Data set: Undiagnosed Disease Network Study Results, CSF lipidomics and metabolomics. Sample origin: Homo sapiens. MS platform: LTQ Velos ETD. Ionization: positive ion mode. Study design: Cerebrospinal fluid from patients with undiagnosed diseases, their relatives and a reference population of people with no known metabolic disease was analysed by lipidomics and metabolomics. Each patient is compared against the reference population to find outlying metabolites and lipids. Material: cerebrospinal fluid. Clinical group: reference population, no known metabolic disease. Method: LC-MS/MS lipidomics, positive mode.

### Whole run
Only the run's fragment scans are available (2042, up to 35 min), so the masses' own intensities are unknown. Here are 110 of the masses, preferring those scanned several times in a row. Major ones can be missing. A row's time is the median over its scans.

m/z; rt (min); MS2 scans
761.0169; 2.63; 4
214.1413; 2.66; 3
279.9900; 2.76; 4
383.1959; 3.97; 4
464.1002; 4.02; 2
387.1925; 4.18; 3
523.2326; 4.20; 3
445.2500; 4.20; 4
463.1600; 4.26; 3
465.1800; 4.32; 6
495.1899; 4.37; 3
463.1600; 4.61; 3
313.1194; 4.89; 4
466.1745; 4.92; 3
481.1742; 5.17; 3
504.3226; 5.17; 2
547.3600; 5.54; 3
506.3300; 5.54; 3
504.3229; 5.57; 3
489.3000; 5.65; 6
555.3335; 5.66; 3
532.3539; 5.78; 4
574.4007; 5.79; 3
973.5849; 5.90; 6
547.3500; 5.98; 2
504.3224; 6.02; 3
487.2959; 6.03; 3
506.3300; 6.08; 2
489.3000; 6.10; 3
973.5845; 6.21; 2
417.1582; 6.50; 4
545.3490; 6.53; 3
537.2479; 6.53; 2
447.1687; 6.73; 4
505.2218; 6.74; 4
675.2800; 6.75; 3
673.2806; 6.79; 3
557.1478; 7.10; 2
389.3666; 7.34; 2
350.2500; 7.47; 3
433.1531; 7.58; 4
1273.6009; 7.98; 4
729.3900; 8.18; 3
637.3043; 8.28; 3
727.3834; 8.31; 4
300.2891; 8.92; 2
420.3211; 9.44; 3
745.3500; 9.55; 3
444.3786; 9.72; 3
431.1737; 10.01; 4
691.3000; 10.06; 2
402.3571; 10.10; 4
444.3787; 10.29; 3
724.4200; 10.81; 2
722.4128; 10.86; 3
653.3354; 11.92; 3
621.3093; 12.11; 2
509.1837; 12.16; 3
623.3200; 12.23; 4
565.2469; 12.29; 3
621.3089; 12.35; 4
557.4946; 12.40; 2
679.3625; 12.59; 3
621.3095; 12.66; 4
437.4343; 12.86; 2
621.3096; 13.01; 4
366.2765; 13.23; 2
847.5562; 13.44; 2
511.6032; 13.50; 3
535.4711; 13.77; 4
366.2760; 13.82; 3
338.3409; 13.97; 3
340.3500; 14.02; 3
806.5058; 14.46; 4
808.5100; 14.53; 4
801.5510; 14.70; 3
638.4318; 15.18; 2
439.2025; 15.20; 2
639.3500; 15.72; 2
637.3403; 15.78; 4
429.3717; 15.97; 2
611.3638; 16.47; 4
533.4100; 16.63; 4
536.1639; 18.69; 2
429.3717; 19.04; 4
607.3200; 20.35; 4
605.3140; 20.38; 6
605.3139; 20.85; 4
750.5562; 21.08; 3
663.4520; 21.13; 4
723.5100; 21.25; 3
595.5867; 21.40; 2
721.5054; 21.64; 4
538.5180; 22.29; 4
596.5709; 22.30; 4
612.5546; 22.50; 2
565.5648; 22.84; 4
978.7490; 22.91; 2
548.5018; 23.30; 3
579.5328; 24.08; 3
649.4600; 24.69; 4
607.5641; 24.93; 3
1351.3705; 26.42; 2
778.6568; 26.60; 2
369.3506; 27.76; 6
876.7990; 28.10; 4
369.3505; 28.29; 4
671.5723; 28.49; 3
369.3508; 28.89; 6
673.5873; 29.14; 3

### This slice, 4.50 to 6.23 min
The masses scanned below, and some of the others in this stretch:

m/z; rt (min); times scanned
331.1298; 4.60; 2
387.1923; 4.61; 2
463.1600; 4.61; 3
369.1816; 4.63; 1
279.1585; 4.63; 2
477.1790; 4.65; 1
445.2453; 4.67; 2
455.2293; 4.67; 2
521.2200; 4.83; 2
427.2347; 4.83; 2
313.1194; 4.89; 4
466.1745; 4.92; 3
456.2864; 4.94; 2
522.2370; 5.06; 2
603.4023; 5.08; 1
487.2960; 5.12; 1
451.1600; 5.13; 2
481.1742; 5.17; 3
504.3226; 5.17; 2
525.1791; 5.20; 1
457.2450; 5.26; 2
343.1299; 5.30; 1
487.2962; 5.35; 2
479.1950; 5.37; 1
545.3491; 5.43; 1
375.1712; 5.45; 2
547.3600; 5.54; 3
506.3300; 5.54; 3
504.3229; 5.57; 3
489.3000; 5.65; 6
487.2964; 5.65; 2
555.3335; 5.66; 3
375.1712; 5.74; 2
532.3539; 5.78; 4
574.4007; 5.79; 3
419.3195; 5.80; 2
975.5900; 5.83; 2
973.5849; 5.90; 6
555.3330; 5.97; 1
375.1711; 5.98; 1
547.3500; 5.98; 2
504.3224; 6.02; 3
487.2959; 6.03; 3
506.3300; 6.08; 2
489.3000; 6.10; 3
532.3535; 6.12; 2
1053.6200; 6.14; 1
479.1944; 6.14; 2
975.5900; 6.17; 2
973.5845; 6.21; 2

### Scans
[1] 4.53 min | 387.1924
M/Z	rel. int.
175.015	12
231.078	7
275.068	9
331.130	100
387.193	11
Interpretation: Best ion formula, uncertain: C22H23N6O+. Another ion of the same compound would help confirm this. Confidence 0.56.
Fragment ions: 387.193 = precursor; 331.130 = C18H15N6O+ (C4H8 lost)

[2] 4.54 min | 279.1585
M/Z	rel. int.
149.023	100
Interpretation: [M+H]+ of C16H22O4; a weak lead is Dibutyl phthalate, CCCCOC(=O)c1ccccc1C(=O)OCCCC or something close to it. Confidence 0.52.
Fragment ions: 149.023 = C8H5O3+

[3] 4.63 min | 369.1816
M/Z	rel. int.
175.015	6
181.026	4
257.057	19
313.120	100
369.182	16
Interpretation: Best ion formula, uncertain: C21H25N2O4+. This scan alone may not settle the call.

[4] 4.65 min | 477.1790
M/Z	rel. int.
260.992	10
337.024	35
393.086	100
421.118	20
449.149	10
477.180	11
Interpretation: Tentative formulas, best first: C21H35O8P2+, score 0.42; C22H29N4O6S+, score 0.09. Precursor loses C2H4 to 449.149, C4H8 to 421.118.

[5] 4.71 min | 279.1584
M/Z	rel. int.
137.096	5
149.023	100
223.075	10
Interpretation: [M+H]+ of C16H22O4; a weak lead is Dibutyl phthalate, CCCCOC(=O)c1ccccc1C(=O)OCCCC or something close to it. Confidence 0.50.
Fragment ions: 149.023 = C8H5O3+; 137.096 = C9H13O+

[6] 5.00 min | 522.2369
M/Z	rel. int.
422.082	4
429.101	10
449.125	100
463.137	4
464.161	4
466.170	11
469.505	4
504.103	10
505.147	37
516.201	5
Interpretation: Best ion formula, uncertain: C32H32N3O4+. This scan alone may not settle the call. Much of the strong signal is not assigned to this ion.

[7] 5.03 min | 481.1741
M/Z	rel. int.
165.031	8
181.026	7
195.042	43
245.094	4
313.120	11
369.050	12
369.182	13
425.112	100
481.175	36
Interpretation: Tentative formulas, best first: C20H35O9P2+, score 0.39. Precursor loses C4H8 to 425.112.

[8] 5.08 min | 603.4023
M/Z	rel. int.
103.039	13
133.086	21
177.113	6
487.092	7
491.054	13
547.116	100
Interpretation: Fragments with one fitting formula: 133.086 C6H13O3+, 103.039 C4H7O3+.

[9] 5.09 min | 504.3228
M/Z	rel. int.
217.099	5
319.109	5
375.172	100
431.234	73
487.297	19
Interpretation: Best ion formula, uncertain: C29H47NO4P+. Confidence 0.59.
Structure candidates for C29H43O4P [M+NH4]+, most likely first: CC(C)(C)c1cc2c(c(C(C)(C)C)c1)OP(=O)(O)Oc1c(cc(C(C)(C)C)cc1C(C)(C)C)C2 47%; something else 53%
Fragment ions: 487.297 = C29H44O4P+ (NH3 lost); 431.234 = C25H36O4P+ (C4H11N lost); 375.172 = C21H28O4P+; 319.109 = C17H20O4P+; 217.099 = C10H18O3P+

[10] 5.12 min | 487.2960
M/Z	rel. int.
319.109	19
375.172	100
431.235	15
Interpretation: Tentatively CC(C)(C)c1cc2c(c(C(C)(C)C)c1)OP(=O)(O)Oc1c(cc(C(C)(C)C)cc1C(C)(C)C)C2 (C29H43O4P, [M+H]+). Confidence 0.54. Likely class: Organic phosphoric acids and derivatives.
Structure candidates for C29H43O4P [M+H]+, most likely first: CC(C)(C)c1cc2c(c(C(C)(C)C)c1)OP(=O)(O)Oc1c(cc(C(C)(C)C)cc1C(C)(C)C)C2 54%; CC(C)(C)c1ccc2c(C(C)(C)C)c1Cc1c(C(C)(C)C)ccc(c1C(C)(C)C)OP(=O)(O)O2 4%; COP1(=O)Oc2c(cc(C(C)(C)C)cc2C(C)(C)C)-c2cc(C(C)(C)C)cc(C(C)(C)C)c2O1 4%; CC(C)(C)c1cc2c(c(C(C)(C)C)c1)Cc1c(cc(C(C)(C)C)cc1C(C)(C)C)OP(=O)(O)O2 4%; something else 34%
Fragment ions: 431.235 = C25H36O4P+ (C4H8 lost); 375.172 = C21H28O4P+; 319.109 = C17H20O4P+

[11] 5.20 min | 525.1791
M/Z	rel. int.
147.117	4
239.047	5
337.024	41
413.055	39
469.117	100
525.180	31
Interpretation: Best ion formula, uncertain: C25H35O8P2+. Confidence 0.67.
Structure candidates for C25H34O8P2 [M+H]+, most likely first: CC(C)(C)c1ccc(OP2(=O)OCC3(COP(=O)(Oc4ccccc4)OC3)CO2)c(C(C)(C)C)c1 (in silico) 13%; something else 87%
Fragment ions: 525.180 = precursor; 469.117 = C21H27O8P2+ (C4H8 lost); 413.055 = C17H19O8P2+; 337.024 = C11H15O8P2+; 239.047 = C11H12O4P+; 147.117 = C11H15+

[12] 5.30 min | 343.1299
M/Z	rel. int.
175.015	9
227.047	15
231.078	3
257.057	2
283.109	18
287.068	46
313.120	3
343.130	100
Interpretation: Tentative formulas, best first: C16H24O6P+, score 0.67; C21H20NaO3+, score 0.21. The first would be C16H23O6P as [M+H]+. Assuming C16H24O6P+: peaks explained: 313.120 C15H22O5P+, 287.068 C12H16O6P+, 283.109 C14H20O4P+, 257.057 C11H14O5P+, 231.078 C10H16O4P+, 227.047 C10H12O4P+, 175.015 C6H8O4P+. Precursor loses C4H8 to 287.068, C2H4O2 to 283.109.

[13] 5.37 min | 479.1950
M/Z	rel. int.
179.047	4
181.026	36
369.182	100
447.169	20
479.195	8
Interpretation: Tentative formulas, best first: C21H37O8P2+, score 0.41. Precursor loses CH4O to 447.169.

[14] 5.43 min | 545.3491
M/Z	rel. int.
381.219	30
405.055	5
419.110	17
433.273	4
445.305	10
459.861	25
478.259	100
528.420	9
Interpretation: Best ion formula, uncertain: C31H50N2O4P+. Another ion of the same compound would help confirm this. Much of the strong signal is not assigned to this ion.

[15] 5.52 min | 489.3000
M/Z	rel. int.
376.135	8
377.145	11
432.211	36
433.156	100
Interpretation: Best ion formula, uncertain: C27H46NaO4S+. Much of the strong signal is not assigned to this ion.

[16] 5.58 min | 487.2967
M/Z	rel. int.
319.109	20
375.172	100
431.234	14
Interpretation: Tentatively CC(C)(C)c1cc2c(c(C(C)(C)C)c1)OP(=O)(O)Oc1c(cc(C(C)(C)C)cc1C(C)(C)C)C2 (C29H43O4P, [M+H]+). Confidence 0.54.
Structure candidates for C29H43O4P [M+H]+, most likely first: CC(C)(C)c1cc2c(c(C(C)(C)C)c1)OP(=O)(O)Oc1c(cc(C(C)(C)C)cc1C(C)(C)C)C2 54%; CC(C)(C)c1ccc2c(C(C)(C)C)c1Cc1c(C(C)(C)C)ccc(c1C(C)(C)C)OP(=O)(O)O2 4%; COP1(=O)Oc2c(cc(C(C)(C)C)cc2C(C)(C)C)-c2cc(C(C)(C)C)cc(C(C)(C)C)c2O1 4%; CC(C)(C)c1cc2c(c(C(C)(C)C)c1)Cc1c(cc(C(C)(C)C)cc1C(C)(C)C)OP(=O)(O)O2 4%; something else 34%
Fragment ions: 431.234 = C25H36O4P+ (C4H8 lost); 375.172 = C21H28O4P+; 319.109 = C17H20O4P+

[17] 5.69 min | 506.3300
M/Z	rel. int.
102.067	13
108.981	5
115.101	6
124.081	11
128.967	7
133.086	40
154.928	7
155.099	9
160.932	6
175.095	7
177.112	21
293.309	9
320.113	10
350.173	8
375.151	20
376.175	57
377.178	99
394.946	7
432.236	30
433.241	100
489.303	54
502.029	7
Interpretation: Precursor loses NH3 to 489.303. Fragments with one fitting formula: 133.086 C6H13O3+.

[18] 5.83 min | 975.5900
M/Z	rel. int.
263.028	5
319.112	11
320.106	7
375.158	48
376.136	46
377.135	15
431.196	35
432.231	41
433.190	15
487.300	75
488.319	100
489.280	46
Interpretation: Best ion formula, uncertain: C58H87O8P2+. What was isolated is the M+2 isotope of that ion. Confidence 0.73.

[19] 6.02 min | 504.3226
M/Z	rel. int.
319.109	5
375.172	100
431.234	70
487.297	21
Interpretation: Best ion formula, uncertain: C29H47NO4P+. Confidence 0.59.
Structure candidates for C29H43O4P [M+NH4]+, most likely first: CC(C)(C)c1cc2c(c(C(C)(C)C)c1)OP(=O)(O)Oc1c(cc(C(C)(C)C)cc1C(C)(C)C)C2 47%; something else 53%
Fragment ions: 487.297 = C29H44O4P+ (NH3 lost); 431.234 = C25H36O4P+ (C4H11N lost); 375.172 = C21H28O4P+; 319.109 = C17H20O4P+

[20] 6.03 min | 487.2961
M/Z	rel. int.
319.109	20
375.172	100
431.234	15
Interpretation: Tentatively CC(C)(C)c1cc2c(c(C(C)(C)C)c1)OP(=O)(O)Oc1c(cc(C(C)(C)C)cc1C(C)(C)C)C2 (C29H43O4P, [M+H]+). Confidence 0.54.
Structure candidates for C29H43O4P [M+H]+, most likely first: CC(C)(C)c1cc2c(c(C(C)(C)C)c1)OP(=O)(O)Oc1c(cc(C(C)(C)C)cc1C(C)(C)C)C2 54%; CC(C)(C)c1ccc2c(C(C)(C)C)c1Cc1c(C(C)(C)C)ccc(c1C(C)(C)C)OP(=O)(O)O2 4%; COP1(=O)Oc2c(cc(C(C)(C)C)cc2C(C)(C)C)-c2cc(C(C)(C)C)cc(C(C)(C)C)c2O1 4%; CC(C)(C)c1cc2c(c(C(C)(C)C)c1)Cc1c(cc(C(C)(C)C)cc1C(C)(C)C)OP(=O)(O)O2 4%; something else 34%
Fragment ions: 431.234 = C25H36O4P+ (C4H8 lost); 375.172 = C21H28O4P+; 319.109 = C17H20O4P+

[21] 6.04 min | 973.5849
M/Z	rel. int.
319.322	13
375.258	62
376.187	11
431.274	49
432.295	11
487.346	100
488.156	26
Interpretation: Best ion formula, uncertain: C58H87O8P2+. This scan alone may not settle the call. Confidence 0.82.
Fragment ions: 487.346 = C27H53O3P2+

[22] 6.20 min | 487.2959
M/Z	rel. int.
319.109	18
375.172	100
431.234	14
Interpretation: Tentatively CC(C)(C)c1cc2c(c(C(C)(C)C)c1)OP(=O)(O)Oc1c(cc(C(C)(C)C)cc1C(C)(C)C)C2 (C29H43O4P, [M+H]+). Confidence 0.54.
Structure candidates for C29H43O4P [M+H]+, most likely first: CC(C)(C)c1cc2c(c(C(C)(C)C)c1)OP(=O)(O)Oc1c(cc(C(C)(C)C)cc1C(C)(C)C)C2 54%; CC(C)(C)c1ccc2c(C(C)(C)C)c1Cc1c(C(C)(C)C)ccc(c1C(C)(C)C)OP(=O)(O)O2 4%; COP1(=O)Oc2c(cc(C(C)(C)C)cc2C(C)(C)C)-c2cc(C(C)(C)C)cc(C(C)(C)C)c2O1 4%; CC(C)(C)c1cc2c(c(C(C)(C)C)c1)Cc1c(cc(C(C)(C)C)cc1C(C)(C)C)OP(=O)(O)O2 4%; something else 34%
Fragment ions: 431.234 = C25H36O4P+ (C4H8 lost); 375.172 = C21H28O4P+; 319.109 = C17H20O4P+

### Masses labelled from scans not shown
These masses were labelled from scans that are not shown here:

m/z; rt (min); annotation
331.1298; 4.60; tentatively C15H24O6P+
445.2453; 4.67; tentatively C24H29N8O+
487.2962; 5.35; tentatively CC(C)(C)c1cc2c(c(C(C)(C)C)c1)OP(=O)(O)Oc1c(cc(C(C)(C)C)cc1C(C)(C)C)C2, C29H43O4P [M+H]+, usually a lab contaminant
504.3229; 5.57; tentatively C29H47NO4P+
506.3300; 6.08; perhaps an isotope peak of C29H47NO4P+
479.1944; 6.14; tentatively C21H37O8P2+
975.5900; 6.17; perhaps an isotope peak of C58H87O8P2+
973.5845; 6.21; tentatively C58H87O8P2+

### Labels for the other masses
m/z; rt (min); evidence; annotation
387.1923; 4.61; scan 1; tentatively C22H23N6O+
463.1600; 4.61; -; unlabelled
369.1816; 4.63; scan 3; tentatively C21H25N2O4+
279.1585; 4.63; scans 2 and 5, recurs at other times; tentatively Dibutyl phthalate or an isomer, C16H22O4 [M+H]+, usually a lab contaminant (perhaps background, or a peak's tail)
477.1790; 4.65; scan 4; unlabelled
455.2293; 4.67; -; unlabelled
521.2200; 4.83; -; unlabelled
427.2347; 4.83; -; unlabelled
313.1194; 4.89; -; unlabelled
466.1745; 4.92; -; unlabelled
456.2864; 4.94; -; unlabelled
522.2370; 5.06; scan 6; tentatively C32H32N3O4+ (the spectrum may be mixed)
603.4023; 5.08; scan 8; unlabelled
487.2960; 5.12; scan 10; tentatively CC(C)(C)c1cc2c(c(C(C)(C)C)c1)OP(=O)(O)Oc1c(cc(C(C)(C)C)cc1C(C)(C)C)C2, C29H43O4P [M+H]+, usually a lab contaminant
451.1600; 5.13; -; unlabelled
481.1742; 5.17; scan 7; unlabelled
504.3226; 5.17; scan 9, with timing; probably [M+NH4]+ of the molecule that gives 487.2960 (C29H43O4P), usually a lab contaminant
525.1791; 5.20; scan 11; tentatively C25H35O8P2+
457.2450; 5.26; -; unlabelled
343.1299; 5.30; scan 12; unlabelled
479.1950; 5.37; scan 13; unlabelled
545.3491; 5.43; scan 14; tentatively C31H50N2O4P+ (the spectrum may be mixed)
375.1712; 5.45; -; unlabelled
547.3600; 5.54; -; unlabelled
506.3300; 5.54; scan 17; unlabelled
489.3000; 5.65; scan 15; tentatively C27H46NaO4S+ (the spectrum may be mixed)
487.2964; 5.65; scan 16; tentatively CC(C)(C)c1cc2c(c(C(C)(C)C)c1)OP(=O)(O)Oc1c(cc(C(C)(C)C)cc1C(C)(C)C)C2, C29H43O4P [M+H]+, usually a lab contaminant
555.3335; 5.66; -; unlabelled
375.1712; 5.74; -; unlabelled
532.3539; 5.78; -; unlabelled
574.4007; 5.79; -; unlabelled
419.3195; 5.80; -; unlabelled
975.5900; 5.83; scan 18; perhaps an isotope peak of C58H87O8P2+
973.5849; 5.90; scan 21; tentatively C58H87O8P2+
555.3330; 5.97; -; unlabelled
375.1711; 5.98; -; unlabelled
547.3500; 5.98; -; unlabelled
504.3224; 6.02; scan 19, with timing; probably [M+NH4]+ of the molecule that gives 487.2959 (C29H43O4P), usually a lab contaminant
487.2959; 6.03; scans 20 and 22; tentatively CC(C)(C)c1cc2c(c(C(C)(C)C)c1)OP(=O)(O)Oc1c(cc(C(C)(C)C)cc1C(C)(C)C)C2, C29H43O4P [M+H]+, usually a lab contaminant
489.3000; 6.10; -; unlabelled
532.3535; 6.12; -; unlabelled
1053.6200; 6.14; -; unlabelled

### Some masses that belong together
- At 5.12 min, 2 masses probably come from one molecule, tentatively CC(C)(C)c1cc2c(c(C(C)(C)C)c1)OP(=O)(O)Oc1c(cc(C(C)(C)C)cc1C(C)(C)C)C2 (C29H43O4P), usually a lab contaminant: 487.2960 [M+H]+ and 504.3226 [M+NH4]+.
- At 6.03 min, 2 masses probably come from one molecule, tentatively CC(C)(C)c1cc2c(c(C(C)(C)C)c1)OP(=O)(O)Oc1c(cc(C(C)(C)C)cc1C(C)(C)C)C2 (C29H43O4P), usually a lab contaminant: 487.2959 [M+H]+ and 504.3224 [M+NH4]+.